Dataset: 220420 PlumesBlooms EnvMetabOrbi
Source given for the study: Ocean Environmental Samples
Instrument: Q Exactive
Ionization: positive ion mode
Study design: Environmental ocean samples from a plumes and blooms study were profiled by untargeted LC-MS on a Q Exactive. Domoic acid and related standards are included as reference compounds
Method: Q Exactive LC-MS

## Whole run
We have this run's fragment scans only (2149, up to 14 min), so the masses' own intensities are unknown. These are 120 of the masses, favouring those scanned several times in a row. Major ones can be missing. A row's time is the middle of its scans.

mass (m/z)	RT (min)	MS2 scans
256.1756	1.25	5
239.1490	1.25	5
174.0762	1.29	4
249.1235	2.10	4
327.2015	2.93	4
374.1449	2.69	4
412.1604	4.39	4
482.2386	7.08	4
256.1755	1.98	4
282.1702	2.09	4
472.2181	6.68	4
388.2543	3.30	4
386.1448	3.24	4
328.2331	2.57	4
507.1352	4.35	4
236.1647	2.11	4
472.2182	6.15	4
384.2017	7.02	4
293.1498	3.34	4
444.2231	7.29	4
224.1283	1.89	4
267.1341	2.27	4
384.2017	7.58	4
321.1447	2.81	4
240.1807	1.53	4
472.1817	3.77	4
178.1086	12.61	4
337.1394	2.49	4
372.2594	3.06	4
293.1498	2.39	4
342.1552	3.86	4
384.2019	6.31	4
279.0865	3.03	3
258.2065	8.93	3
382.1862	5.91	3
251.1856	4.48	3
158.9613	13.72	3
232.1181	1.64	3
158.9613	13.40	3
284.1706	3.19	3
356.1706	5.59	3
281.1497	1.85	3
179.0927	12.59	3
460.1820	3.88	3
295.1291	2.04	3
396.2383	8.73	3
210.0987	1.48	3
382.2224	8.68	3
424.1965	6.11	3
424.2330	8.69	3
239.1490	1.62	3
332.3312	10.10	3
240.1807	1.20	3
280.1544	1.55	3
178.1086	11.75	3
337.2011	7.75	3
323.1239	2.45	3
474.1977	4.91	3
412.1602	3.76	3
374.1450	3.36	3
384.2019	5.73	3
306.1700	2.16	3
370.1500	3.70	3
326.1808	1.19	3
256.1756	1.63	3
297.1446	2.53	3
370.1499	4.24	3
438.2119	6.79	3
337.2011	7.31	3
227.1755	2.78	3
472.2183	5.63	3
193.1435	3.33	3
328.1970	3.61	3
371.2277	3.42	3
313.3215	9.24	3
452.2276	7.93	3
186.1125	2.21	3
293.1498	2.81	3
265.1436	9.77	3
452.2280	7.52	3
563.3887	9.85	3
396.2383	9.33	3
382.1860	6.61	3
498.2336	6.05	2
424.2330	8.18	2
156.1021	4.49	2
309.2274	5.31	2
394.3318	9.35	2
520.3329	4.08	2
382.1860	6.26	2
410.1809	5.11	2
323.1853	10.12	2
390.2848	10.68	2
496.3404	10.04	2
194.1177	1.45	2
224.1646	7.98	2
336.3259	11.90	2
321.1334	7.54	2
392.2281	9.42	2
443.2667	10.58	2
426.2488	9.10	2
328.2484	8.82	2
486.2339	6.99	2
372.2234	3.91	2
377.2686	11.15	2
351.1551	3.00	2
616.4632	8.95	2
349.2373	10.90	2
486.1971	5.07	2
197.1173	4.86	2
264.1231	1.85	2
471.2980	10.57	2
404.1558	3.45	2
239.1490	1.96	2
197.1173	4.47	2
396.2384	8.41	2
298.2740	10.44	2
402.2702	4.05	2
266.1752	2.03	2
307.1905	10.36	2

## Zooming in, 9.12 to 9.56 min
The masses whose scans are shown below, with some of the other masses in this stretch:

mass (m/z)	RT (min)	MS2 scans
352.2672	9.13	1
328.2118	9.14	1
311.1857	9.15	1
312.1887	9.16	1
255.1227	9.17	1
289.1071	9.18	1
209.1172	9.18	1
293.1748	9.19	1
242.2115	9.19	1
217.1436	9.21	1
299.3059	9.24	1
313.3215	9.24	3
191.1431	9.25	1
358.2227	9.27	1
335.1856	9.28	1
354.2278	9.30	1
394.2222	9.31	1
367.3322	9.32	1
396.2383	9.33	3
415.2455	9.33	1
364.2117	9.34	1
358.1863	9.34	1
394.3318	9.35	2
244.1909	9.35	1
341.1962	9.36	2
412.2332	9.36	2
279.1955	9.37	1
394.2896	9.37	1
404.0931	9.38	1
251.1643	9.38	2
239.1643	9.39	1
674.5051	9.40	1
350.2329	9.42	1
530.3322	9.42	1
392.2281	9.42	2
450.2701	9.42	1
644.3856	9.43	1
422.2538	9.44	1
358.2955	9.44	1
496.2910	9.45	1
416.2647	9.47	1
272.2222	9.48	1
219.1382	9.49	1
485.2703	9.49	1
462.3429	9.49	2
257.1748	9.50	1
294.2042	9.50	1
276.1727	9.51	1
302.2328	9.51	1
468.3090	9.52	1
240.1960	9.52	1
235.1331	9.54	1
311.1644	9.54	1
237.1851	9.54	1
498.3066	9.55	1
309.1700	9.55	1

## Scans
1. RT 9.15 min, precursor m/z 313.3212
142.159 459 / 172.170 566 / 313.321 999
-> C19H41N2O+; most likely C19H40N2O as [M+H]+. No structure assigned. Confidence 1.00. Class: Carboxylic acids and derivatives.
Structure candidates for C19H40N2O [M+H]+, most likely first:
  CCCCCCCCNCCC(=O)NCCCCCCCC (in silico), p=0.10
  other, p=0.90
Fragment ions:
  313.321 = C19H41N2O+ (precursor)
  172.170 = C10H22NO+ (C9H19N lost)
  142.159 = C9H20N+ (C10H21NO lost)

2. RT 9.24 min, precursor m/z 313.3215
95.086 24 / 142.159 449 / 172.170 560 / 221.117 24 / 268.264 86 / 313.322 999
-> C19H41N2O+; most likely C19H40N2O as [M+H]+. No structure assigned. Confidence 0.94. Class: Carboxylic acids and derivatives.
Fragment ions:
  313.322 = C19H41N2O+ (precursor)
  268.264 = C17H34NO+ (C2H7N lost)
  172.170 = C10H22NO+ (C9H19N lost)
  142.159 = C9H20N+ (C10H21NO lost)
  95.086 = C7H11+

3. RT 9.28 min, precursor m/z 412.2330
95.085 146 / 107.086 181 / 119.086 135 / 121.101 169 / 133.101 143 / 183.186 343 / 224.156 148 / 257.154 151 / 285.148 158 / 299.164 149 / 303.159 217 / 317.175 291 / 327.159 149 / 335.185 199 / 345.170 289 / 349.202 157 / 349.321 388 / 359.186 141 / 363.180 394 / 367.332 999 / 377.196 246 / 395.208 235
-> C21H34NO7+; most likely C21H30O7 as [M+NH4]+. No structure assigned. Confidence 0.93.
Fragment ions:
  395.208 = C21H31O7+ (NH3 lost)
  377.196 = C21H29O6+ (H2O + NH3 lost)
  363.180 = C20H27O6+
  359.186 = C21H27O5+ (2 H2O + NH3 lost)
  349.202 = C20H29O5+ (CH5NO2 lost)
  345.170 = C20H25O5+
  335.185 = C19H27O5+ (C2H7NO2 lost)
  327.159 = C20H23O4+
  317.175 = C19H25O4+
  303.159 = C18H23O4+
  299.164 = C19H23O3+
  285.148 = C18H21O3+
  224.156 = C17H20+•
  133.101 = C10H13+
  121.101 = C9H13+
  119.086 = C9H11+
  107.086 = C8H11+
  95.085 = C7H11+

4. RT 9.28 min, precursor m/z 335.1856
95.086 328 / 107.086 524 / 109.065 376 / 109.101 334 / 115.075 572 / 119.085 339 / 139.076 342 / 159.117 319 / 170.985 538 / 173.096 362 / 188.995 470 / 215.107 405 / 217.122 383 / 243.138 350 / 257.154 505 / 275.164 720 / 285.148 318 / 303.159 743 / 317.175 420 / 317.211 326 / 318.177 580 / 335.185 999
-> The ion is C19H27O5+. Confidence 1.00.
Fragment ions:
  335.185 = C19H27O5+ (precursor)
  317.175 = C19H25O4+ (H2O lost)
  303.159 = C18H23O4+ (CH4O lost)
  285.148 = C18H21O3+
  275.164 = C17H23O3+ (C2H4O2 lost)
  257.154 = C17H21O2+ (C2H6O3 lost)
  243.138 = C16H19O2+ (C3H8O3 lost)
  217.122 = C14H17O2+ (C5H10O3 lost)
  215.107 = C14H15O2+ (C5H12O3 lost)
  173.096 = C12H13O+ (C7H14O4 lost)
  159.117 = C12H15+ (C7H12O5 lost)
  139.076 = C8H11O2+ (C11H16O3 lost)
  119.085 = C9H11+
  115.075 = C6H11O2+
  109.101 = C8H13+
  109.065 = C7H9O+
  107.086 = C8H11+
  95.086 = C7H11+

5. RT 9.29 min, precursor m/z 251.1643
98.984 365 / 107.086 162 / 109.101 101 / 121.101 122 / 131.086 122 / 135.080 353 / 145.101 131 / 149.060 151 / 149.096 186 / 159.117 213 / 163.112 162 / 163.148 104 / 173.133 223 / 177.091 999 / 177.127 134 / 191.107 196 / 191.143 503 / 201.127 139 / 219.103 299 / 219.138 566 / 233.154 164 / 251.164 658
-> The ion is C15H23O3+. Confidence 1.00.
Fragment ions:
  251.164 = C15H23O3+ (precursor)
  233.154 = C15H21O2+ (H2O lost)
  219.138 = C14H19O2+ (CH4O lost)
  201.127 = C14H17O+
  191.143 = C13H19O+ (C2H4O2 lost)
  191.107 = C12H15O2+ (C3H8O lost)
  177.127 = C12H17O+ (C3H6O2 lost)
  177.091 = C11H13O2+ (C4H10O lost)
  173.133 = C13H17+ (C2H6O3 lost)
  163.148 = C12H19+ (C3H4O3 lost)
  163.112 = C11H15O+ (C4H8O2 lost)
  159.117 = C12H15+ (C3H8O3 lost)
  149.096 = C10H13O+ (C5H10O2 lost)
  149.060 = C9H9O2+ (C6H14O lost)
  145.101 = C11H13+ (C4H10O3 lost)
  135.080 = C9H11O+ (C6H12O2 lost)
  131.086 = C10H11+ (C5H12O3 lost)
  121.101 = C9H13+ (C6H10O3 lost)
  109.101 = C8H13+ (C7H10O3 lost)
  107.086 = C8H11+ (C7H12O3 lost)

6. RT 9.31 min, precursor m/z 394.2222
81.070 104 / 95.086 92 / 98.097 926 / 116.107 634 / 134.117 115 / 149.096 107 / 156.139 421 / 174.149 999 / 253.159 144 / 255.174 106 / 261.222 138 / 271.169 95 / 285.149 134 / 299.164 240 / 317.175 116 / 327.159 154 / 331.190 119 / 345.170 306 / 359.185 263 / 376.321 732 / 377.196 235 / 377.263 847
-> The ion is C21H32NO6+. Confidence 0.99.
Fragment ions:
  377.196 = C21H29O6+ (NH3 lost)
  359.185 = C21H27O5+ (H2O + NH3 lost)
  345.170 = C20H25O5+
  331.190 = C20H27O4+ (CH5NO2 lost)
  327.159 = C20H23O4+
  317.175 = C19H25O4+ (C2H7NO2 lost)
  299.164 = C19H23O3+
  285.149 = C18H21O3+
  271.169 = C18H23O2+ (C3H9NO4 lost)
  261.222 = C18H29O+ (C3H3NO5 lost)
  255.174 = C18H23O+ (C3H9NO5 lost)
  253.159 = C18H21O+
  174.149 = C9H20NO2+
  156.139 = C9H18NO+
  149.096 = C10H13O+
  95.086 = C7H11+
  81.070 = C6H9+

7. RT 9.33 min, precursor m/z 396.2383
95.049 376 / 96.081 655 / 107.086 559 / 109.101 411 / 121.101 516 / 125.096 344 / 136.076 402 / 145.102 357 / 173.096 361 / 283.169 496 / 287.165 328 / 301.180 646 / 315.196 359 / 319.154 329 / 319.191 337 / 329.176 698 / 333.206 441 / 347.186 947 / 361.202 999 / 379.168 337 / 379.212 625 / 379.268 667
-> The ion is C21H34NO6+. Confidence 1.00.
Fragment ions:
  379.212 = C21H31O6+ (NH3 lost)
  361.202 = C21H29O5+ (H2O + NH3 lost)
  347.186 = C20H27O5+
  333.206 = C20H29O4+ (CH5NO2 lost)
  329.176 = C20H25O4+
  319.191 = C19H27O4+ (C2H7NO2 lost)
  319.154 = C18H23O5+
  315.196 = C20H27O3+
  301.180 = C19H25O3+
  287.165 = C18H23O3+
  283.169 = C19H23O2+
  173.096 = C12H13O+
  145.102 = C11H13+
  125.096 = C8H13O+
  121.101 = C9H13+
  109.101 = C8H13+
  107.086 = C8H11+
  95.049 = C6H7O+

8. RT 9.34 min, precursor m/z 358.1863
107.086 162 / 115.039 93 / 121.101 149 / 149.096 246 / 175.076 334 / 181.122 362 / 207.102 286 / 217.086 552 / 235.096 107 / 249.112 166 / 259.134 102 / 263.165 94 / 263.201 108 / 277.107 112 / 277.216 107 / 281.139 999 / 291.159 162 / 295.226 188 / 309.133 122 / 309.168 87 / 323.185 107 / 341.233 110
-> C17H28NO7+; most likely C17H24O7 as [M+NH4]+. No structure assigned. Confidence 0.95.
Fragment ions:
  309.133 = C16H21O6+
  281.139 = C15H21O5+ (C2H7NO2 lost)
  277.107 = C15H17O5+
  263.165 = C16H23O3+ (CH5NO4 lost)
  259.134 = C16H19O3+
  249.112 = C14H17O4+
  207.102 = C12H15O3+ (C5H13NO4 lost)
  181.122 = C11H17O2+ (C6H11NO5 lost)
  175.076 = C11H11O2+
  149.096 = C10H13O+
  121.101 = C9H13+
  115.039 = C5H7O3+
  107.086 = C8H11+

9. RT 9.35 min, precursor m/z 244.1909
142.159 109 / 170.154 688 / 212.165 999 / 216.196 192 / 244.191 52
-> C13H26NO3+; most likely C13H25NO3 as [M+H]+. No structure assigned. Confidence 0.99. Class: Carboxylic acids and derivatives.
Structure candidates for C13H25NO3 [M+H]+, most likely first:
  CCCCCCCCN(C=O)CCC(=O)OC (in silico), p=0.14
  other, p=0.86
Fragment ions:
  244.191 = C13H26NO3+ (precursor)
  216.196 = C12H26NO2+ (CO lost)
  212.165 = C12H22NO2+ (CH4O lost)
  170.154 = C10H20NO+ (C3H6O2 lost)
  142.159 = C9H20N+ (C4H6O3 lost)

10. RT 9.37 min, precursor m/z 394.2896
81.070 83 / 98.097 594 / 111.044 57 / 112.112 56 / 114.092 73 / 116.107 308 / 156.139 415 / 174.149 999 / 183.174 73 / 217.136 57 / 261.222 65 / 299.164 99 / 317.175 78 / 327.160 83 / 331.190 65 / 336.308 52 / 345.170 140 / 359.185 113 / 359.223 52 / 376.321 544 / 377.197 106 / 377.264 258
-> Precursor loses NH3 to 377.264. By mass alone: 174.149 C9H20NO2+, 156.139 C9H18NO+, 116.107 C6H14NO+, 114.092 C6H12NO+, 112.112 C7H14N+, 111.044 C6H7O2+, 98.097 C6H12N+, 81.070 C6H9+. No formula scored well. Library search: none.

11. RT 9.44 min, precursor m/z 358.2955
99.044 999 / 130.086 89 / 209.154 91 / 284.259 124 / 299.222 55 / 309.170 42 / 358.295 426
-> The ion is C20H40NO4+. Confidence 0.99.
Fragment ions:
  358.295 = C20H40NO4+ (precursor)
  299.222 = C17H31O4+ (C3H9N lost)
  284.259 = C17H34NO2+ (C3H6O2 lost)
  130.086 = C6H12NO2+
  99.044 = C5H7O2+

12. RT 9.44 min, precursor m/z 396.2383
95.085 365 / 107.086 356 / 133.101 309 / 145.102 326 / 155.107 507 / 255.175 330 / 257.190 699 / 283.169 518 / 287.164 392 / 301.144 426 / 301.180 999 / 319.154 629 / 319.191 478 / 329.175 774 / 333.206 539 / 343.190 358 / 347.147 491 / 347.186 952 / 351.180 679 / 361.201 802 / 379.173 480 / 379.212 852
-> C21H34NO6+; most likely C21H30O6 as [M+NH4]+. No structure assigned. Confidence 0.95.
Fragment ions:
  379.212 = C21H31O6+ (NH3 lost)
  361.201 = C21H29O5+ (H2O + NH3 lost)
  351.180 = C19H27O6+ (C2H7N lost)
  347.186 = C20H27O5+
  343.190 = C21H27O4+ (2 H2O + NH3 lost)
  333.206 = C20H29O4+ (CH5NO2 lost)
  329.175 = C20H25O4+
  319.191 = C19H27O4+ (C2H7NO2 lost)
  319.154 = C18H23O5+
  301.180 = C19H25O3+
  301.144 = C18H21O4+
  287.164 = C18H23O3+
  283.169 = C19H23O2+
  257.190 = C18H25O+ (C3H9NO5 lost)
  255.175 = C18H23O+
  155.107 = C9H15O2+
  145.102 = C11H13+
  133.101 = C10H13+
  107.086 = C8H11+
  95.085 = C7H11+

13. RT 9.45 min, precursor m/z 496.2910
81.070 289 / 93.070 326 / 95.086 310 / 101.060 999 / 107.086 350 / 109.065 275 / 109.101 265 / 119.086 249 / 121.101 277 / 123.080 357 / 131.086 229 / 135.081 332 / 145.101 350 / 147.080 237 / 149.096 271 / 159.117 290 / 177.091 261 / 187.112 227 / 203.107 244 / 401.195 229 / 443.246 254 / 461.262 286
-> C26H42NO8+; most likely C26H38O8 as [M+NH4]+. No structure assigned. Confidence 0.91.
Fragment ions:
  203.107 = C13H15O2+
  187.112 = C13H15O+
  177.091 = C11H13O2+
  159.117 = C12H15+
  149.096 = C10H13O+
  147.080 = C10H11O+
  145.101 = C11H13+
  135.081 = C9H11O+
  131.086 = C10H11+
  123.080 = C8H11O+
  121.101 = C9H13+
  119.086 = C9H11+
  109.101 = C8H13+
  109.065 = C7H9O+
  107.086 = C8H11+
  101.060 = C5H9O2+
  95.086 = C7H11+
  93.070 = C7H9+
  81.070 = C6H9+

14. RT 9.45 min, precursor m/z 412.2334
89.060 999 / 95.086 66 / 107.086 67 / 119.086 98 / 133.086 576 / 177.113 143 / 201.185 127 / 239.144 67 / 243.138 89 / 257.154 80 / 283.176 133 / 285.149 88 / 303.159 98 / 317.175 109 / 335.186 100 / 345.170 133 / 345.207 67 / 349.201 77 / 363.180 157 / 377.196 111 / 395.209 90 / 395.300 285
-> C21H34NO7+; most likely C21H30O7 as [M+NH4]+. No structure assigned. Confidence 0.97.
Fragment ions:
  377.196 = C21H29O6+ (H2O + NH3 lost)
  363.180 = C20H27O6+
  349.201 = C20H29O5+ (CH5NO2 lost)
  345.170 = C20H25O5+
  335.186 = C19H27O5+ (C2H7NO2 lost)
  317.175 = C19H25O4+
  303.159 = C18H23O4+
  285.149 = C18H21O3+
  283.176 = C12H27O7+ (C9H7N lost)
  201.185 = C12H25O2+
  177.113 = C8H17O4+
  133.086 = C6H13O3+
  119.086 = C9H11+
  107.086 = C8H11+
  95.086 = C7H11+
  89.060 = C4H9O2+

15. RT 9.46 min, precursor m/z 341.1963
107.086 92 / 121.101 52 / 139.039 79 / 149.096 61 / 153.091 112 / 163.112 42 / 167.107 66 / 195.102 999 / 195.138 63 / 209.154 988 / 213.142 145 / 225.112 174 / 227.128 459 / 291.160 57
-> C18H29O6+; most likely C18H28O6 as [M+H]+. No structure assigned. Confidence 0.90.
Fragment ions:
  291.160 = C17H23O4+
  227.128 = C12H19O4+ (C6H10O2 lost)
  225.112 = C12H17O4+ (C6H12O2 lost)
  209.154 = C13H21O2+ (C5H8O4 lost)
  195.138 = C12H19O2+ (C6H10O4 lost)
  195.102 = C11H15O3+ (C7H14O3 lost)
  167.107 = C10H15O2+ (C8H14O4 lost)
  163.112 = C11H15O+ (C7H14O5 lost)
  153.091 = C9H13O2+ (C9H16O4 lost)
  149.096 = C10H13O+ (C8H16O5 lost)
  139.039 = C7H7O3+
  121.101 = C9H13+
  107.086 = C8H11+

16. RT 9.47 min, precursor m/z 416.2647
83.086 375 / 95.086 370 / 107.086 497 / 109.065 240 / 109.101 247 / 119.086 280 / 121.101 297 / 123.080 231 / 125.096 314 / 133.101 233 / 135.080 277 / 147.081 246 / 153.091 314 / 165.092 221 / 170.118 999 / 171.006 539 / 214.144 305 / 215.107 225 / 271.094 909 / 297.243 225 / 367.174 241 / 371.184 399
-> By mass alone: 170.118 C9H16NO2+, 165.092 C10H13O2+, 135.080 C9H11O+, 133.101 C10H13+, 125.096 C8H13O+, 123.080 C8H11O+, 121.101 C9H13+, 119.086 C9H11+, 109.101 C8H13+, 109.065 C7H9O+, 107.086 C8H11+, 95.086 C7H11+, 83.086 C6H11+. No formula scored well. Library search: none.

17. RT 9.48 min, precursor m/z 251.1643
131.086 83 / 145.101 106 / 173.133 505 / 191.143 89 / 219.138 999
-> The ion is C15H23O3+. Confidence 1.00.
Fragment ions:
  219.138 = C14H19O2+ (CH4O lost)
  191.143 = C13H19O+ (C2H4O2 lost)
  173.133 = C13H17+ (C2H6O3 lost)
  145.101 = C11H13+ (C4H10O3 lost)
  131.086 = C10H11+ (C5H12O3 lost)

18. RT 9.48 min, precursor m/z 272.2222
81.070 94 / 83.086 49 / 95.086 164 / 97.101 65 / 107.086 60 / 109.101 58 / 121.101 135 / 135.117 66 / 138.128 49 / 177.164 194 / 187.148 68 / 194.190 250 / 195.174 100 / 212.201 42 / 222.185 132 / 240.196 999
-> The ion is C15H30NO3+. Confidence 1.00.
Fragment ions:
  240.196 = C14H26NO2+ (CH4O lost)
  222.185 = C14H24NO+
  212.201 = C13H26NO+ (C2H4O2 lost)
  195.174 = C13H23O+ (C2H7NO2 lost)
  194.190 = C13H24N+ (C2H6O3 lost)
  187.148 = C14H19+
  177.164 = C13H21+
  138.128 = C9H16N+ (C6H14O3 lost)
  135.117 = C10H15+
  121.101 = C9H13+
  109.101 = C8H13+ (C7H17NO3 lost)
  107.086 = C8H11+
  97.101 = C7H13+ (C8H17NO3 lost)
  95.086 = C7H11+ (C8H19NO3 lost)
  83.086 = C6H11+ (C9H19NO3 lost)
  81.070 = C6H9+ (C9H21NO3 lost)

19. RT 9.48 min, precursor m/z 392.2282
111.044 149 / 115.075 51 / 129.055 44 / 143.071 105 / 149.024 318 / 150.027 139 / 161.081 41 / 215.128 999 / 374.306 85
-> C18H34NO8+; most likely C18H30O8 as [M+NH4]+. No structure assigned. Confidence 0.97.
Fragment ions:
  215.128 = C11H19O4+ (C7H15NO4 lost)
  161.081 = C7H13O4+
  149.024 = C8H5O3+
  143.071 = C7H11O3+
  129.055 = C6H9O3+
  115.075 = C6H11O2+
  111.044 = C6H7O2+

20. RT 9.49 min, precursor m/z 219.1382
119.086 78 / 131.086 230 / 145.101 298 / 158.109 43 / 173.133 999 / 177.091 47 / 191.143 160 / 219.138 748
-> The ion is C14H19O2+. Confidence 1.00.
Fragment ions:
  219.138 = C14H19O2+ (precursor)
  191.143 = C13H19O+ (CO lost)
  177.091 = C11H13O2+ (C3H6 lost)
  173.133 = C13H17+ (CH2O2 lost)
  145.101 = C11H13+ (C3H6O2 lost)
  131.086 = C10H11+ (C4H8O2 lost)
  119.086 = C9H11+ (C5H8O2 lost)

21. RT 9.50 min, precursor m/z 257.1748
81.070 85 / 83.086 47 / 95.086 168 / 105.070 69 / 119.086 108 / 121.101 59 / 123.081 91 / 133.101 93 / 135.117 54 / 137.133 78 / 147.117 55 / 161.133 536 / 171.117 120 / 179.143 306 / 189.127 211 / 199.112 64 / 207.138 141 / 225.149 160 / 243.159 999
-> The ion is C14H25O4+. Confidence 1.00.
Fragment ions:
  243.159 = C13H23O4+ (CH2 lost)
  225.149 = C13H21O3+ (CH4O lost)
  207.138 = C13H19O2+
  189.127 = C13H17O+
  179.143 = C12H19O+ (C2H6O3 lost)
  171.117 = C13H15+
  161.133 = C12H17+
  147.117 = C11H15+
  137.133 = C10H17+ (C4H8O4 lost)
  135.117 = C10H15+ (C4H10O4 lost)
  133.101 = C10H13+
  123.081 = C8H11O+ (C6H14O3 lost)
  121.101 = C9H13+ (C5H12O4 lost)
  119.086 = C9H11+
  105.070 = C8H9+
  95.086 = C7H11+ (C7H14O4 lost)
  83.086 = C6H11+ (C8H14O4 lost)
  81.070 = C6H9+ (C8H16O4 lost)

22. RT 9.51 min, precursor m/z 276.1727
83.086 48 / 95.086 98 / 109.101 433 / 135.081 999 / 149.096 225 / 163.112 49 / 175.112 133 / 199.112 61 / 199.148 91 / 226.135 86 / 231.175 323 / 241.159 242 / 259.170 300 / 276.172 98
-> By mass alone: 149.096 C10H13O+, 135.081 C9H11O+, 109.101 C8H13+, 95.086 C7H11+. No formula scored well. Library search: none.

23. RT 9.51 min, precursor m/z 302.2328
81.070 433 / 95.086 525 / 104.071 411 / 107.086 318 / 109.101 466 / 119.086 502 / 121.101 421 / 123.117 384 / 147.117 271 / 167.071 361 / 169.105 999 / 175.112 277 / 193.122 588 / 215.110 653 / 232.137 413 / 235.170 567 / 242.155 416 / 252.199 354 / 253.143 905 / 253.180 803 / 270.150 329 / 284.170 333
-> Tentative composition C16H32NO4+. Confidence 0.57.
Fragment ions:
  253.180 = C15H25O3+
  235.170 = C15H23O2+
  147.117 = C11H15+
  123.117 = C9H15+ (C7H17NO4 lost)
  121.101 = C9H13+
  119.086 = C9H11+
  109.101 = C8H13+ (C8H19NO4 lost)
  107.086 = C8H11+
  104.071 = C4H10NO2+ (C12H22O2 lost)
  95.086 = C7H11+
  81.070 = C6H9+

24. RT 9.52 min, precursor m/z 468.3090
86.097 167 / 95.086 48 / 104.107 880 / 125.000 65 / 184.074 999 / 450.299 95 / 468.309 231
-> Lipid: LPC 14:0 (C22H46NO7P, [M+H]+).
Fragment ions:
  468.309 = C22H47NO7P+ (precursor)
  450.299 = C22H45NO6P+ (H2O lost)
  184.074 = C5H15NO4P+
  125.000 = C2H6O4P+
  104.107 = C5H14NO+
  95.086 = C7H11+
  86.097 = C5H12N+

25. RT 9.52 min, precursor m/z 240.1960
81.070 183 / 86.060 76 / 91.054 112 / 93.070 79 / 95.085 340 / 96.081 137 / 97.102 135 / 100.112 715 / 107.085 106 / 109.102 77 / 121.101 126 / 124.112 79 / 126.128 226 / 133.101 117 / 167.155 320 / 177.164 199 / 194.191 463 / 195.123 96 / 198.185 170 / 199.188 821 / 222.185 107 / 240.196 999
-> The ion is C14H26NO2+. Confidence 0.97.
Fragment ions:
  240.196 = C14H26NO2+ (precursor)
  222.185 = C14H24NO+ (H2O lost)
  198.185 = C12H24NO+ (C2H2O lost)
  194.191 = C13H24N+ (CH2O2 lost)
  177.164 = C13H21+ (CH5NO2 lost)
  126.128 = C8H16N+ (C6H10O2 lost)
  124.112 = C8H14N+ (C6H12O2 lost)
  121.101 = C9H13+ (C5H13NO2 lost)
  109.102 = C8H13+ (C6H13NO2 lost)
  107.085 = C8H11+ (C6H15NO2 lost)
  100.112 = C6H14N+ (C8H12O2 lost)
  97.102 = C7H13+ (C7H13NO2 lost)
  96.081 = C6H10N+ (C8H16O2 lost)
  95.085 = C7H11+ (C7H15NO2 lost)
  93.070 = C7H9+ (C7H17NO2 lost)
  91.054 = C7H7+
  86.060 = C4H8NO+ (C10H18O lost)
  81.070 = C6H9+ (C8H17NO2 lost)

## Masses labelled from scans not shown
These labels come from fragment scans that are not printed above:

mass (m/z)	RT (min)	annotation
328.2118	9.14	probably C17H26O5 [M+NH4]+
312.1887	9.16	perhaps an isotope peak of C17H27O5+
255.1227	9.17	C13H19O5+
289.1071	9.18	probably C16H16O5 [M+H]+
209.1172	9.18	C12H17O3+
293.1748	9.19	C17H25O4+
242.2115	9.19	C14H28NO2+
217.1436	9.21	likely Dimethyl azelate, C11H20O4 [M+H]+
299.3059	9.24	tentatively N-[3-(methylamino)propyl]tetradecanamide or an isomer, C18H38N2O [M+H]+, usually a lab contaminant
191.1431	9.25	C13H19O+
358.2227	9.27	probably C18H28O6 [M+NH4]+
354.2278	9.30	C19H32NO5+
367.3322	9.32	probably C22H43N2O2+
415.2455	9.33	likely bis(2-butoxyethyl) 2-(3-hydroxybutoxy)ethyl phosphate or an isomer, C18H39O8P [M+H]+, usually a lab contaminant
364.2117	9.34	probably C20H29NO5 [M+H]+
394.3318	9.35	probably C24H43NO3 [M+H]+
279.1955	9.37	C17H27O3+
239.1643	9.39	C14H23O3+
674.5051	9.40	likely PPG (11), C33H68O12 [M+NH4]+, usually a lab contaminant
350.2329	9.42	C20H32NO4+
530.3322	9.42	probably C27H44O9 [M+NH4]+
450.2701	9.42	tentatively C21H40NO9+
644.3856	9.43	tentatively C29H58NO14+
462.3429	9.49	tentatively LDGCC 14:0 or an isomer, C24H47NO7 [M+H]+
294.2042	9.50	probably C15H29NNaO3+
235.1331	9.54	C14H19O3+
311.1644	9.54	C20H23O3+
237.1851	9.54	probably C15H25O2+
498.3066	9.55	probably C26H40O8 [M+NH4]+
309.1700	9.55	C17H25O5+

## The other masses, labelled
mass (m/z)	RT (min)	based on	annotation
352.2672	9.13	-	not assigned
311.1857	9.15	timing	probably [M+H]+ of the molecule that gives 328.2118 (C17H26O5)
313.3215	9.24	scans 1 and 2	probably C19H40N2O [M+H]+
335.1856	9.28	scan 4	C19H27O5+
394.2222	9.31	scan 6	C21H32NO6+
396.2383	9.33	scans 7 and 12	probably C21H30O6 [M+NH4]+
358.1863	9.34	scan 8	probably C17H24O7 [M+NH4]+
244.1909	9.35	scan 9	probably C13H25NO3 [M+H]+
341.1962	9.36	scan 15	probably C18H28O6 [M+H]+
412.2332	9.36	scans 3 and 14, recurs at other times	probably C21H30O7 [M+NH4]+ (perhaps background, or a peak's tail)
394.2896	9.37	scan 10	not assigned
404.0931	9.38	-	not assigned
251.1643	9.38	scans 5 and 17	C15H23O3+
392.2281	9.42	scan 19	probably C18H30O8 [M+NH4]+
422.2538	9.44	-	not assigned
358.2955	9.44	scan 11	C20H40NO4+
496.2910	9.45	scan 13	probably C26H38O8 [M+NH4]+
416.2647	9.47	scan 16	not assigned
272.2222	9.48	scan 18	C15H30NO3+
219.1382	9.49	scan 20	C14H19O2+
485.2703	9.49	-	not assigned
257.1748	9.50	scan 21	C14H25O4+
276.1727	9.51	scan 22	not assigned
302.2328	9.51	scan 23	tentatively C16H32NO4+
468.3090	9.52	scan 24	LPC 14:0, C22H46NO7P [M+H]+
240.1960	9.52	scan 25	C14H26NO2+

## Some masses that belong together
- At 9.14 min, 2 masses probably come from one molecule, C17H26O5: 328.2118 [M+NH4]+ and 311.1857 [M+H]+.